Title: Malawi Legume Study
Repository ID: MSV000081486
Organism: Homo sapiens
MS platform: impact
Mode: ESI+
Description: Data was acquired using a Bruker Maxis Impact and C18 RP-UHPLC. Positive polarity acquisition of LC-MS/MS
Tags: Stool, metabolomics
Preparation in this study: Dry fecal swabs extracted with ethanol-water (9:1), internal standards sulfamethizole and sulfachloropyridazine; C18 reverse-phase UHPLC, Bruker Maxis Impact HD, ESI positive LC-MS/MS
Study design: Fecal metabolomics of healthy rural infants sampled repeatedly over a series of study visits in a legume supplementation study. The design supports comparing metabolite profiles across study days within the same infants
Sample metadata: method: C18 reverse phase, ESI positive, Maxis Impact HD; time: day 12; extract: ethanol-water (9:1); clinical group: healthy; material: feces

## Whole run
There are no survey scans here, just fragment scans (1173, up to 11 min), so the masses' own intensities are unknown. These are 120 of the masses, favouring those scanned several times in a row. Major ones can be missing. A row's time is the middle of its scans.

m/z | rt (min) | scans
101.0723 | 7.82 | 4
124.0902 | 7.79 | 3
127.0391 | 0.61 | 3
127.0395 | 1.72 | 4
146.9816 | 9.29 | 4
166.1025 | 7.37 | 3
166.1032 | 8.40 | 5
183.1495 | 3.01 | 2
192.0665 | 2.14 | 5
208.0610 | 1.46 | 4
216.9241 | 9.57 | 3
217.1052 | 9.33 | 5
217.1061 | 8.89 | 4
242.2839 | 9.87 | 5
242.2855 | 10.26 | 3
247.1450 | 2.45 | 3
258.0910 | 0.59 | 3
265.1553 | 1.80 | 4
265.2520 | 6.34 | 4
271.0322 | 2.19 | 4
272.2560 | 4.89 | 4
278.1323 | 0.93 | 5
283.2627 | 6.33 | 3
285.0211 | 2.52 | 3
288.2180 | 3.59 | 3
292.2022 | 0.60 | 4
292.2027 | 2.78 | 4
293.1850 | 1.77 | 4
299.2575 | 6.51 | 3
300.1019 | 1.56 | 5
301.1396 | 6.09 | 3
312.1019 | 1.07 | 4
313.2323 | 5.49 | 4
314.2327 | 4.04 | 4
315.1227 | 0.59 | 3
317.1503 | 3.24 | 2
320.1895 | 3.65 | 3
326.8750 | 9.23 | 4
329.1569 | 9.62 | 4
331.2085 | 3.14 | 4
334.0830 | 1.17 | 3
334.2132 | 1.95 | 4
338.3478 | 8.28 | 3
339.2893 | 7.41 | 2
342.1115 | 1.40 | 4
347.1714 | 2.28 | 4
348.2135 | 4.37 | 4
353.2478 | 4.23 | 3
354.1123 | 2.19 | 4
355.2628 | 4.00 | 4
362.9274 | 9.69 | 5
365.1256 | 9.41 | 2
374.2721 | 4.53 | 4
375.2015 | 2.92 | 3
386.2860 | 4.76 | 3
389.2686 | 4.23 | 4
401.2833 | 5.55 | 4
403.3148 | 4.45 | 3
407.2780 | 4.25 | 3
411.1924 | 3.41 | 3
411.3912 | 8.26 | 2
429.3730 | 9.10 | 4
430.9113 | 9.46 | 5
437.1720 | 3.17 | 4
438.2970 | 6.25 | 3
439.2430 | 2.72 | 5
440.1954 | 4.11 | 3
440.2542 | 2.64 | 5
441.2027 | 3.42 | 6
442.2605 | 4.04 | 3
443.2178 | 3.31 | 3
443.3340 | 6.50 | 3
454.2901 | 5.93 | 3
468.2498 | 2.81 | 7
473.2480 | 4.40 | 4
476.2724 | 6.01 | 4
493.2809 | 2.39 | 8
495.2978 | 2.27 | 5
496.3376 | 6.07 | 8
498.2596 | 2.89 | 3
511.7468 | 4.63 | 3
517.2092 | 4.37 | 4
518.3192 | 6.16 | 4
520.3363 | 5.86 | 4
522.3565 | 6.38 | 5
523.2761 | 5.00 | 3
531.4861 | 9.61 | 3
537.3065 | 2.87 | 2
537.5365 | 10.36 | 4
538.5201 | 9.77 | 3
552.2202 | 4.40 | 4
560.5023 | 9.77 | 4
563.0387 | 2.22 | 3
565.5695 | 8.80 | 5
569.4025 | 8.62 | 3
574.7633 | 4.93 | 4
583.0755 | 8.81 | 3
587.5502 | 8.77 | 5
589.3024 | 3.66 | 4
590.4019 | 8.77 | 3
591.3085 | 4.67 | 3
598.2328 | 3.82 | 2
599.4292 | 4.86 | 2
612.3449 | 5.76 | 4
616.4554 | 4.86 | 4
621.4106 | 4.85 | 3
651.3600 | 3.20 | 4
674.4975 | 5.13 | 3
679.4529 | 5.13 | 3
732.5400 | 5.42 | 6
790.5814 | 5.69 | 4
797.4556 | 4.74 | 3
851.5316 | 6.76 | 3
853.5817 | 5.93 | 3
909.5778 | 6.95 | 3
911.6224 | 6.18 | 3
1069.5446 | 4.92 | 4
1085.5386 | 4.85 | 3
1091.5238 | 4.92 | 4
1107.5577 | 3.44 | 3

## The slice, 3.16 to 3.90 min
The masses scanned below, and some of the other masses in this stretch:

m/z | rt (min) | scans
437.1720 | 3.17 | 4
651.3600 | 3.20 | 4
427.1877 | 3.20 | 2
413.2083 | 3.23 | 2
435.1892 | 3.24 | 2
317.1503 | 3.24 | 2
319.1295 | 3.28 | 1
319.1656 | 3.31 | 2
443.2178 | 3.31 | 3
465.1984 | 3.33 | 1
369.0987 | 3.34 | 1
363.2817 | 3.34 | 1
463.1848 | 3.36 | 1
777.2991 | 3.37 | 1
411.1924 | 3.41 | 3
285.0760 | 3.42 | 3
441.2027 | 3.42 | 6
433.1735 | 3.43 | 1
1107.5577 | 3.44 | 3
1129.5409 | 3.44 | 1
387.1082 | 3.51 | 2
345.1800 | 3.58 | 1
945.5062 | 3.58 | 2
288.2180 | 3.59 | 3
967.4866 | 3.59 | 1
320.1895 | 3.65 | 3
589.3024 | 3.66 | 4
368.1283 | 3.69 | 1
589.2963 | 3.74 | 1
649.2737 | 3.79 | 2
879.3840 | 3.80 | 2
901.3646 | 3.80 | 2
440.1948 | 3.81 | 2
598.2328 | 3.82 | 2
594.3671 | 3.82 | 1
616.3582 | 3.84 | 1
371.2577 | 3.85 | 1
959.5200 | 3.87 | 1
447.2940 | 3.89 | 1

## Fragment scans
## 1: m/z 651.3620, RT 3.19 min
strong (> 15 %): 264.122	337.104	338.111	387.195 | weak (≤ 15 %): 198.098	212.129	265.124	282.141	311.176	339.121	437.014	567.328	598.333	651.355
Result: C32H51N4O10+; most likely C32H50N4O10 as [M+H]+. No structure assigned. This scan alone may not settle the call.
Chance of each structure for C32H50N4O10 [M+H]+: CC(C)CC(NC(=O)C(Cc1ccccc1)NCC(=O)C(O)C(O)C(O)CO)C(=O)NC(CC(C)C)C(=O)N1CCCC1C(=O)O (in silico) (14%); not listed (86%)
Peaks: 651.355 = C32H51N4O10+ (precursor); 598.333 = C29H48N3O10+ loss of C3H3N; 567.328 = C29H47N2O9+ loss of C3H4N2O; 387.195 = C14H31N2O10+; 311.176 = C19H23N2O2+; 264.122 = C14H18NO4+; 212.129 = C11H18NO3+; 198.098 = C6H16NO6+

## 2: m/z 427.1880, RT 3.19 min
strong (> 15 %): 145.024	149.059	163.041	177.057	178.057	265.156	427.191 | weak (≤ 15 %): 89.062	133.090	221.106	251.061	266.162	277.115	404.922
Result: C23H27N2O6+; most likely C23H26N2O6 as [M+H]+. No structure assigned.
Chance of each structure for C23H26N2O6 [M+H]+: COc1cc(C=CC(=O)NCCCCNC(=O)C=Cc2ccc(O)c(O)c2)ccc1O (in silico) (19%); not listed (81%)
Peaks: 427.191 = C23H27N2O6+ (precursor); 265.156 = C14H21N2O3+; 221.106 = C15H13N2+; 149.059 = C9H9O2+; 145.024 = C4H5N2O4+

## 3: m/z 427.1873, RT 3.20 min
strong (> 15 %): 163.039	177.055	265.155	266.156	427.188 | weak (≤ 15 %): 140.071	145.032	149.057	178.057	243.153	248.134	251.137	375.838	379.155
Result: C23H27N2O6+; most likely C23H26N2O6 as [M+H]+. No structure assigned.
Chance of each structure for C23H26N2O6 [M+H]+: COc1cc(C=CC(=O)NCCCCNC(=O)C=Cc2ccc(O)c(O)c2)ccc1O (in silico) (20%); not listed (80%)
Peaks: 427.188 = C23H27N2O6+ (precursor); 265.155 = C14H21N2O3+; 177.055 = C10H9O3+; 163.039 = C9H7O3+; 149.057 = C4H9N2O4+; 140.071 = C7H10NO2+

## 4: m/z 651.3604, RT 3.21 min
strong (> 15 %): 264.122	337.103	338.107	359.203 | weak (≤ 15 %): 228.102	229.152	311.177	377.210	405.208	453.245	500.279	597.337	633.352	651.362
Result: C32H51N4O10+; most likely C32H50N4O10 as [M+H]+. No structure assigned. This scan alone may not settle the call.
Chance of each structure for C32H50N4O10 [M+H]+: CC(C)CC(NC(=O)C(Cc1ccccc1)NCC(=O)C(O)C(O)C(O)CO)C(=O)NC(CC(C)C)C(=O)N1CCCC1C(=O)O (in silico) (14%); not listed (86%)
Peaks: 651.362 = C32H51N4O10+ (precursor); 633.352 = C32H49N4O9+ loss of H2O; 597.337 = C30H49N2O10+ loss of C2H2N2; 453.245 = C19H37N2O10+; 377.210 = C20H29N2O5+; 359.203 = C13H31N2O9+; 311.177 = C19H23N2O2+; 264.122 = C14H18NO4+; 228.102 = C14H14NO2+

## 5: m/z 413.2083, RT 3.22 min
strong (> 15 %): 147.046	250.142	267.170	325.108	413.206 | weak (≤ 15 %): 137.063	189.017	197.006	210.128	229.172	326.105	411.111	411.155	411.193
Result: Ion formula C23H29N2O5+; adduct and structure open. This scan alone may not settle the call.

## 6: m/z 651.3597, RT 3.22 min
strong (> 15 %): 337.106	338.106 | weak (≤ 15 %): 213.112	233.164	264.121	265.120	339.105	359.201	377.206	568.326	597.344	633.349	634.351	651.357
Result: C32H51N4O10+; most likely C32H50N4O10 as [M+H]+. No structure assigned. This scan alone may not settle the call.
Chance of each structure for C32H50N4O10 [M+H]+: CC(C)CC(NC(=O)C(Cc1ccccc1)NCC(=O)C(O)C(O)C(O)CO)C(=O)NC(CC(C)C)C(=O)N1CCCC1C(=O)O (in silico) (13%); not listed (87%)
Peaks: 651.357 = C32H51N4O10+ (precursor); 633.349 = C32H49N4O9+ loss of H2O; 359.201 = C13H31N2O9+; 265.120 = C13H17N2O4+; 233.164 = C14H21N2O+

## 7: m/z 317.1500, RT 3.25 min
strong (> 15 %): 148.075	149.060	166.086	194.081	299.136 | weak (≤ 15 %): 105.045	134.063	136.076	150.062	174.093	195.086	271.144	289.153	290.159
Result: Ion formula C17H21N2O4+; adduct and structure open.
Peaks: 289.153 = C16H21N2O3+ loss of CO; 271.144 = C16H19N2O2+ loss of CH2O2; 194.081 = C10H12NO3+; 174.093 = C11H12NO+; 166.086 = C9H12NO2+; 149.060 = C9H9O2+; 148.075 = C9H10NO+; 136.076 = C8H10NO+; 105.045 = C6H5N2+

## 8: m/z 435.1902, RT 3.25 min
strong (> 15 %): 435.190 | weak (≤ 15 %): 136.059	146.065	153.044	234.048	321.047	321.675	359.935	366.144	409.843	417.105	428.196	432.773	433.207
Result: Best ion formula, uncertain: C23H28N2NaO5+. Another ion of the same compound would help confirm this.

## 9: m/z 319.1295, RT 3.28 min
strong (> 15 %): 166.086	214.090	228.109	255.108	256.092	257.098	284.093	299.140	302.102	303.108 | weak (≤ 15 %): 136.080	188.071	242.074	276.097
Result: Best ion formula, uncertain: C16H19N2O5+. This scan alone may not settle the call.
Peaks: 302.102 = C16H16NO5+ loss of NH3; 284.093 = C16H14NO4+ loss of H2O + NH3; 188.071 = C11H10NO2+; 166.086 = C9H12NO2+

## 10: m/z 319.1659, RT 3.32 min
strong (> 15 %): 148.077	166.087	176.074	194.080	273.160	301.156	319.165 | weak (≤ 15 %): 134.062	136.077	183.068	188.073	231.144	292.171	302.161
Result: C17H23N2O4+; most likely C17H22N2O4 as [M+H]+. No structure assigned. This scan alone may not settle the call.
Peaks: 319.165 = C17H23N2O4+ (precursor); 301.156 = C17H21N2O3+ loss of H2O; 273.160 = C16H21N2O2+ loss of CH2O2; 194.080 = C10H12NO3+; 166.087 = C9H12NO2+

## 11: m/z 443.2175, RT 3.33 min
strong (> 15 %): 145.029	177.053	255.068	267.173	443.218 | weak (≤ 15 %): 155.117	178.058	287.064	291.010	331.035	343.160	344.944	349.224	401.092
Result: Ion formula C24H31N2O6+; adduct and structure open.
Peaks: 443.218 = C24H31N2O6+ (precursor); 287.064 = C14H11N2O5+; 267.173 = C19H23O+; 177.053 = C10H9O3+; 145.029 = C9H5O2+

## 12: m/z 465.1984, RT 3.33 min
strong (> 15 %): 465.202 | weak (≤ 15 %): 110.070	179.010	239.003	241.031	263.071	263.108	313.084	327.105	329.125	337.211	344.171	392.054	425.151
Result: C24H30N2NaO6+; most likely C24H30N2O6 as [M+Na]+. No structure assigned. Likely class: Cinnamic acids and derivatives. Another ion of the same compound would help confirm this.
Peaks: 465.202 = C24H30N2NaO6+ (precursor); 329.125 = C19H18N2NaO2+; 263.108 = C18H15O2+; 263.071 = C17H11O3+

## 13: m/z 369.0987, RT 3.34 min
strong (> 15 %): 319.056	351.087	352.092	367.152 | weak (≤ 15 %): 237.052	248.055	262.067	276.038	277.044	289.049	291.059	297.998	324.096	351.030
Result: Best ion formula, uncertain: C20H17O7+.
Peaks: 351.087 = C20H15O6+ loss of H2O

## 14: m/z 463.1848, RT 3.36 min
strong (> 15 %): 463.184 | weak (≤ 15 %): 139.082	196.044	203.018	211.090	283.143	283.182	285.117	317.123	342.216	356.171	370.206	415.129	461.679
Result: Best ion formula, uncertain: C24H28N2NaO6+. This scan alone may not settle the call.

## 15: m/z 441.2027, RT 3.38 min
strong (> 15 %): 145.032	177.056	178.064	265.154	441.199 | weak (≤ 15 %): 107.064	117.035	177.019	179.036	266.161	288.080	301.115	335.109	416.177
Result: [M+H]+ of C24H28N2O6; probably Diferuloyl putrescine, COc1cc(C=CC(=O)NCCCCNC(=O)C=Cc2ccc(O)c(OC)c2)ccc1O or a near isomer.
Chance of each structure for C24H28N2O6 [M+H]+: Diferuloyl putrescine, COc1cc(C=CC(=O)NCCCCNC(=O)C=Cc2ccc(O)c(OC)c2)ccc1O (44%); COc1ccc(C=CC(=O)NCCCCNC(=O)C=Cc2ccc(OC)c(O)c2)cc1O (14%); COc1cc(C=CC(=O)NCCCCNC(=O)C=Cc2cccc(O)c2OC)ccc1O (4%); not listed (38%)
Peaks: 441.199 = C24H29N2O6+ (precursor); 265.154 = C14H21N2O3+; 178.064 = C13H8N+; 177.056 = C10H9O3+; 177.019 = C9H5O4+; 117.035 = C8H5O+

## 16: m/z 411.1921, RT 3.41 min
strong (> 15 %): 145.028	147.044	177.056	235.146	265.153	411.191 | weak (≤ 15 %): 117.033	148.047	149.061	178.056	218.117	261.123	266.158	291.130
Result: Likely COc1cc(C=CC(=O)NCCCCNC(=O)C=Cc2ccc(O)cc2)ccc1O (C23H26N2O5, [M+H]+).
Chance of each structure for C23H26N2O5 [M+H]+: COc1cc(C=CC(=O)NCCCCNC(=O)C=Cc2ccc(O)cc2)ccc1O (72%); Coumaroyl feruloylputrescine, COc1cc(C=CC(=O)N(CCCCN)C(=O)C=Cc2ccc(O)cc2)ccc1O (4%); not listed (24%)
Peaks: 411.191 = C23H27N2O5+ (precursor); 265.153 = C14H21N2O3+; 235.146 = C13H19N2O2+ from *NCCCCNC(=O)C=Cc1ccc(O)cc1; 177.056 = C10H9O3+ feruloyl acylium; 147.044 = C9H7O2+ coumaroyl acylium; 145.028 = C9H5O2+

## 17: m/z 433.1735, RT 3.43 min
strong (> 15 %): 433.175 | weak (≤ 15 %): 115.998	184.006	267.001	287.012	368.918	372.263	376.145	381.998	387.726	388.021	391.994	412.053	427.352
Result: Elutes with scan 16, and the two masses fit one molecule, C23H26N2O5, as [M+H]+ there and [M+Na]+ here. That would make the ion C23H26N2NaO5+.

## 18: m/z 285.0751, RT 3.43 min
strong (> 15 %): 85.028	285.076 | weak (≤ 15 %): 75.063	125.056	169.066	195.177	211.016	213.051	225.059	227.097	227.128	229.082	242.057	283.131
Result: C16H13O5+; most likely C16H12O5 as [M+H]+. No structure assigned.

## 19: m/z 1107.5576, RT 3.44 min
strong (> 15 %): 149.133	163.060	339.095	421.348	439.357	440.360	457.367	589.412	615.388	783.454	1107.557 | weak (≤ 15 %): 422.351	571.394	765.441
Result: [M+H]+ of C53H86O24; a weak lead is CC1(C)CC2C3=CCC4C5(C)CCC(OC6OC(C(=O)O)C(O)C(O)C6OC6OC(CO)C(O)C(O)C6OC6OC(CO)C(O)C(O)C6O)C(C)(CO)C5CCC4(C)C3(C)CCC2(C)C(OC2OCC(O)C(O)C2O)C1O or something close to it.
Chance of each structure for C53H86O24 [M+H]+: CC1(C)CC2C3=CCC4C5(C)CCC(OC6OC(C(=O)O)C(O)C(O)C6OC6OC(CO)C(O)C(O)C6OC6OC(CO)C(O)C(O)C6O)C(C)(CO)C5CCC4(C)C3(C)CCC2(C)C(OC2OCC(O)C(O)C2O)C1O (12%); Soyasaponin A2, CC1(C)CC2C3=CCC4C5(C)CCC(OC6OC(C(=O)O)C(O)C(O)C6OC6OC(CO)C(O)C(O)C6O)C(C)(CO)C5CCC4(C)C3(C)CCC2(C)C(OC2OCC(O)C(OC3OC(CO)C(O)C(O)C3O)C2O)C1O (9%); CC1(C)CC2C3=CCC4C5(C)CCC(OC6OC(C(=O)O)C(O)C(O)C6OC6OC(CO)C(O)C(O)C6O)C(C)(CO)C5CCC4(C)C3(C)CCC2(C)C(OC2OCC(O)C(O)C2OC2OC(CO)C(O)C(O)C2O)C1O (5%); not listed (74%)
Peaks: 1107.557 = C53H87O24+ (precursor); 783.454 = C41H67O14+; 765.441 = C41H65O13+; 615.388 = C36H55O8+; 457.367 = C30H49O3+; 439.357 = C30H47O2+; 421.348 = C30H45O+; 163.060 = C6H11O5+; 149.133 = C11H17+

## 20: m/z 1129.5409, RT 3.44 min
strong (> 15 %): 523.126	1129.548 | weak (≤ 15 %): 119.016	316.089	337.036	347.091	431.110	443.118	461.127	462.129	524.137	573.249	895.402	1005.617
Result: Appears at about the same time as scan 19, and together they fit one molecule, C53H86O24, as [M+H]+ there and [M+Na]+ here. The ion is then C53H86NaO24+.

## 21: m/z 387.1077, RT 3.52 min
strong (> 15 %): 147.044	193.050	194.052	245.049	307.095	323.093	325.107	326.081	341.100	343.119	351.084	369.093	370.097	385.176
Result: Ion formula C20H19O8+; adduct and structure open.

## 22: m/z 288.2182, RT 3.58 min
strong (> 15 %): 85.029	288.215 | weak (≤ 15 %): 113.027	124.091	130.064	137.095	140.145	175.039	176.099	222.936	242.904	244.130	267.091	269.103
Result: Best ion formula, uncertain: C15H30NO4+.

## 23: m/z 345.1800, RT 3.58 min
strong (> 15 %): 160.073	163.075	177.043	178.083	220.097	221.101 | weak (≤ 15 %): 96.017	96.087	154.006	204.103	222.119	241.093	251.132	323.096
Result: Best ion formula, uncertain: C19H25N2O4+.
Peaks: 220.097 = C12H14NO3+; 204.103 = C12H14NO2+; 163.075 = C10H11O2+

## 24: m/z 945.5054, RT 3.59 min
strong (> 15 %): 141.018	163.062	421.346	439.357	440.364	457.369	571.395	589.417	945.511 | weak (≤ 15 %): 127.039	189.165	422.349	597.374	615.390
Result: C47H77O19+; most likely C47H76O19 as [M+H]+. No structure assigned.
Chance of each structure for C47H76O19 [M+H]+: Kudzusaponin SA2, CC1(C)CC2C3=CCC4C5(C)CCC(OC6OC(C(=O)O)C(O)C(O)C6OC6OC(CO)C(O)C(O)C6O)C(C)(CO)C5CCC4(C)C3(C)CCC2(C)C(OC2OCC(O)C(O)C2O)C1O (20%); CC1(C)CC2C3=CCC4C5(C)CCC(OC6OC(C(=O)O)C(O)C(O)C6OC6OC(CO)C(O)C(O)C6O)C(C)(CO)C5CCC4(C)C3(C)CCC2(C)C(O)C1OC1OCC(O)C(O)C1O (3%); not listed (77%)
Peaks: 945.511 = C47H77O19+ (precursor); 615.390 = C36H55O8+; 597.374 = C36H53O7+; 457.369 = C30H49O3+; 439.357 = C30H47O2+; 421.346 = C30H45O+; 189.165 = C14H21+; 141.018 = C6H5O4+; 127.039 = C6H7O3+

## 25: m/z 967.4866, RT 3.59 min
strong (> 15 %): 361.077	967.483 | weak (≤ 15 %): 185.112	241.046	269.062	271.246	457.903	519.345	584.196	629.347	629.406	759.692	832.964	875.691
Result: Comes out with scan 24, and together they fit one molecule, C47H76O19, as [M+H]+ there and [M+Na]+ here. The ion is then C47H76NaO19+.

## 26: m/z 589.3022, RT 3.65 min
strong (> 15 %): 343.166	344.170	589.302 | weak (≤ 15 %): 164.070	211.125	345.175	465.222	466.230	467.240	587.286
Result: [M+H]+ of C33H40N4O6; best candidate, uncertain: C=CC1=C(C)C(CC2=NC(=Cc3[nH]c(CC4NC(=O)C(C)=C4CC)c(C)c3CCC(=O)O)C(CCC(=O)O)=C2C)NC1=O. Likely class: Tetrapyrroles and derivatives.
Chance of each structure for C33H40N4O6 [M+H]+: C=CC1=C(C)C(CC2=NC(=Cc3[nH]c(CC4NC(=O)C(C)=C4CC)c(C)c3CCC(=O)O)C(CCC(=O)O)=C2C)NC1=O (59%); not listed (41%)
Peaks: 589.302 = C33H41N4O6+ (precursor); 467.240 = C28H35O6+; 343.166 = C19H23N2O4+; 164.070 = C9H10NO2+

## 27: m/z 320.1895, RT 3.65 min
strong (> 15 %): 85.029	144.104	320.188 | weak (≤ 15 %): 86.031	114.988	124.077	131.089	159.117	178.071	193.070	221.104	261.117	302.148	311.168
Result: Best ion formula, uncertain: C15H30NO4S+.
Peaks: 320.188 = C15H30NO4S+ (precursor); 261.117 = C12H21O4S+ loss of C3H9N; 159.117 = C12H15+; 131.089 = C7H15S+; 85.029 = C4H5O2+

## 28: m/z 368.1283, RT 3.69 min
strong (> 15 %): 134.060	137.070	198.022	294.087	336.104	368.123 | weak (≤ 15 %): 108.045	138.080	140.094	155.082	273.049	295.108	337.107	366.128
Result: Best ion formula, uncertain: C16H22N3O5S+.
Peaks: 336.104 = C15H18N3O4S+ loss of CH4O; 198.022 = C8H8NO3S+; 155.082 = C7H11N2O2+; 137.070 = C7H9N2O+; 134.060 = C8H8NO+; 108.045 = C6H6NO+

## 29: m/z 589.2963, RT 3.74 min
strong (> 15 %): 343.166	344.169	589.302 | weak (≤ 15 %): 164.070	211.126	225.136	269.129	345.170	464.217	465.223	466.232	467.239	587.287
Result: [M+H]+ of C33H40N4O6; best candidate, uncertain: C=CC1=C(C)C(CC2=NC(=Cc3[nH]c(CC4NC(=O)C(C)=C4CC)c(C)c3CCC(=O)O)C(CCC(=O)O)=C2C)NC1=O.
Chance of each structure for C33H40N4O6 [M+H]+: C=CC1=C(C)C(CC2=NC(=Cc3[nH]c(CC4NC(=O)C(C)=C4CC)c(C)c3CCC(=O)O)C(CCC(=O)O)=C2C)NC1=O (59%); not listed (41%)
Peaks: 589.302 = C33H41N4O6+ (precursor); 466.232 = C26H32N3O5+; 343.166 = C19H23N2O4+

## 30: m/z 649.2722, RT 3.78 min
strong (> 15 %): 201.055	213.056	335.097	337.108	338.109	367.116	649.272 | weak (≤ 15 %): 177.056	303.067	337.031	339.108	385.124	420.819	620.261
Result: C35H41N2O10+; most likely C35H40N2O10 as [M+H]+. No structure assigned. This scan alone may not settle the call.
Peaks: 649.272 = C35H41N2O10+ (precursor); 385.124 = C16H21N2O9+; 339.108 = C16H19O8+; 337.108 = C20H17O5+; 335.097 = C13H19O10+; 303.067 = C19H11O4+; 213.056 = C13H9O3+; 201.055 = C12H9O3+; 177.056 = C10H9O3+

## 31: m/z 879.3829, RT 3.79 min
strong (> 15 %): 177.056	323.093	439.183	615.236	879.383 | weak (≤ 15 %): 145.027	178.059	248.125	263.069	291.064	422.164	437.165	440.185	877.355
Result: Best ion formula, uncertain: C48H55N4O12+. This scan alone may not settle the call.
Peaks: 879.383 = C48H55N4O12+ (precursor); 248.125 = C9H18N3O5+; 177.056 = C10H9O3+

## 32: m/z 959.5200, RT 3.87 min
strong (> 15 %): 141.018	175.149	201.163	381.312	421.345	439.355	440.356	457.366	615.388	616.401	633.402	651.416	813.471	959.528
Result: Best ion formula, uncertain: C48H79O19+.
Chance of each structure for C48H78O19 [M+H]+: CC1OC(OC2C(OC3C(OC4CCC5(C)C(CCC6(C)C5CC=C5C7CC(C)(CO)CC(O)C7(C)CCC56C)C4(C)CO)OC(C(=O)O)C(O)C3O)OC(CO)C(O)C2O)C(O)C(O)C1O (20%); soyasaponin A3, CC1OC(OC2C(OC3C(OC4CCC5(C)C(CCC6(C)C5CC=C5C7CC(C)(C)C(O)C(O)C7(C)CCC56C)C4(C)CO)OC(C(=O)O)C(O)C3O)OC(CO)C(O)C2O)C(O)C(O)C1O (11%); CC1OC(OC2C(OC3C(OC4CCC5(C)C(CCC6(C)C5CC=C5C7CC(C)(CO)CCC7(CO)CC(O)C56C)C4(C)C)OC(C(=O)O)C(O)C3O)OC(CO)C(O)C2O)C(O)C(O)C1O (3%); not listed (66%)
Peaks: 959.528 = C48H79O19+ (precursor); 615.388 = C36H55O8+; 457.366 = C30H49O3+; 439.355 = C30H47O2+; 421.345 = C30H45O+; 381.312 = C27H41O+; 201.163 = C15H21+; 175.149 = C13H19+; 141.018 = C6H5O4+

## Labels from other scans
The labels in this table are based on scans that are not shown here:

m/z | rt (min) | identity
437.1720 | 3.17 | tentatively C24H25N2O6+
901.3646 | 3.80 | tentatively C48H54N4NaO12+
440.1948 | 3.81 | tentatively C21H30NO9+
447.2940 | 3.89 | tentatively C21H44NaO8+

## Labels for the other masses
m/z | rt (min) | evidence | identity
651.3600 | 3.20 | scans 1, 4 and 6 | probably C32H50N4O10 [M+H]+
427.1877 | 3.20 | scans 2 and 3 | probably C23H26N2O6 [M+H]+
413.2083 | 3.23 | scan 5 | probably C23H29N2O5+
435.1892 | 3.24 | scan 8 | tentatively C23H28N2NaO5+
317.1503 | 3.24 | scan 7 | C17H21N2O4+
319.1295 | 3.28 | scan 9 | tentatively C16H19N2O5+
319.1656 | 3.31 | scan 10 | probably C17H22N2O4 [M+H]+
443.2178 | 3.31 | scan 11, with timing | probably [M+H]+ of the molecule that gives 465.1984 (C24H30N2O6)
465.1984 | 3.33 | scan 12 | probably C24H30N2O6 [M+Na]+
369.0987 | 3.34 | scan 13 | tentatively C20H17O7+
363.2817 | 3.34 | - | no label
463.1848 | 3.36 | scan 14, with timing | probably [M+Na]+ of the molecule that gives 441.2027 (likely Diferuloyl putrescine or an isomer)
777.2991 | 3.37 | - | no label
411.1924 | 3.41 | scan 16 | likely COc1cc(C=CC(=O)NCCCCNC(=O)C=Cc2ccc(O)cc2)ccc1O, C23H26N2O5 [M+H]+
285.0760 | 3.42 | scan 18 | probably C16H12O5 [M+H]+
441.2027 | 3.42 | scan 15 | likely Diferuloyl putrescine or an isomer, C24H28N2O6 [M+H]+
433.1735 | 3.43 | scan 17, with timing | probably [M+Na]+ of the molecule that gives 411.1924 (C23H26N2O5)
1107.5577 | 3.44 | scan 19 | tentatively CC1(C)CC2C3=CCC4C5(C)CCC(OC6OC(C(=O)O)C(O)C(O)C6OC6OC(CO)C(O)C(O)C6OC6OC(CO)C(O)C(O)C6O)C(C)(CO)C5CCC4(C)C3(C)CCC2(C)C(OC2OCC(O)C(O)C2O)C1O or an isomer, C53H86O24 [M+H]+
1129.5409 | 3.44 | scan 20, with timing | probably [M+Na]+ of the molecule that gives 1107.5577 (C53H86O24)
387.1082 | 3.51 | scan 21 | probably C20H19O8+
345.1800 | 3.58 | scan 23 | tentatively C19H25N2O4+
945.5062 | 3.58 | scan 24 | probably C47H76O19 [M+H]+
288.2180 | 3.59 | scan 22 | tentatively C15H30NO4+
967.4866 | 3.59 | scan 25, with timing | probably [M+Na]+ of the molecule that gives 945.5062 (C47H76O19)
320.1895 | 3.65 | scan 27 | tentatively C15H30NO4S+
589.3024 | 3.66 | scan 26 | tentatively C=CC1=C(C)C(CC2=NC(=Cc3[nH]c(CC4NC(=O)C(C)=C4CC)c(C)c3CCC(=O)O)C(CCC(=O)O)=C2C)NC1=O, C33H40N4O6 [M+H]+
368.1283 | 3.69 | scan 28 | tentatively C16H22N3O5S+
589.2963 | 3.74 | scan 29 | tentatively C=CC1=C(C)C(CC2=NC(=Cc3[nH]c(CC4NC(=O)C(C)=C4CC)c(C)c3CCC(=O)O)C(CCC(=O)O)=C2C)NC1=O, C33H40N4O6 [M+H]+
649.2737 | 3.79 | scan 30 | probably C35H40N2O10 [M+H]+
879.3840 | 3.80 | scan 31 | tentatively C48H55N4O12+
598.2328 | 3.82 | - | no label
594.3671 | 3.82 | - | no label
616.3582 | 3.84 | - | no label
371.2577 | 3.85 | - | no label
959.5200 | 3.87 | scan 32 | tentatively C48H79O19+

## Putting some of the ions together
- At 3.33 min, 2 masses probably come from one molecule, C24H30N2O6: 465.1984 [M+Na]+ and 443.2178 [M+H]+.
- At 3.41 min, 2 masses probably come from one molecule, likely COc1cc(C=CC(=O)NCCCCNC(=O)C=Cc2ccc(O)cc2)ccc1O (C23H26N2O5): 411.1924 [M+H]+ and 433.1735 [M+Na]+.
- At 3.42 min, 2 masses probably come from one molecule, likely Diferuloyl putrescine or an isomer (C24H28N2O6): 441.2027 [M+H]+ and 463.1848 [M+Na]+.
- At 3.44 min, 2 masses probably come from one molecule, tentatively CC1(C)CC2C3=CCC4C5(C)CCC(OC6OC(C(=O)O)C(O)C(O)C6OC6OC(CO)C(O)C(O)C6OC6OC(CO)C(O)C(O)C6O)C(C)(CO)C5CCC4(C)C3(C)CCC2(C)C(OC2OCC(O)C(O)C2O)C1O or an isomer (C53H86O24): 1107.5577 [M+H]+ and 1129.5409 [M+Na]+.
- At 3.58 min, 2 masses probably come from one molecule, C47H76O19: 945.5062 [M+H]+ and 967.4866 [M+Na]+.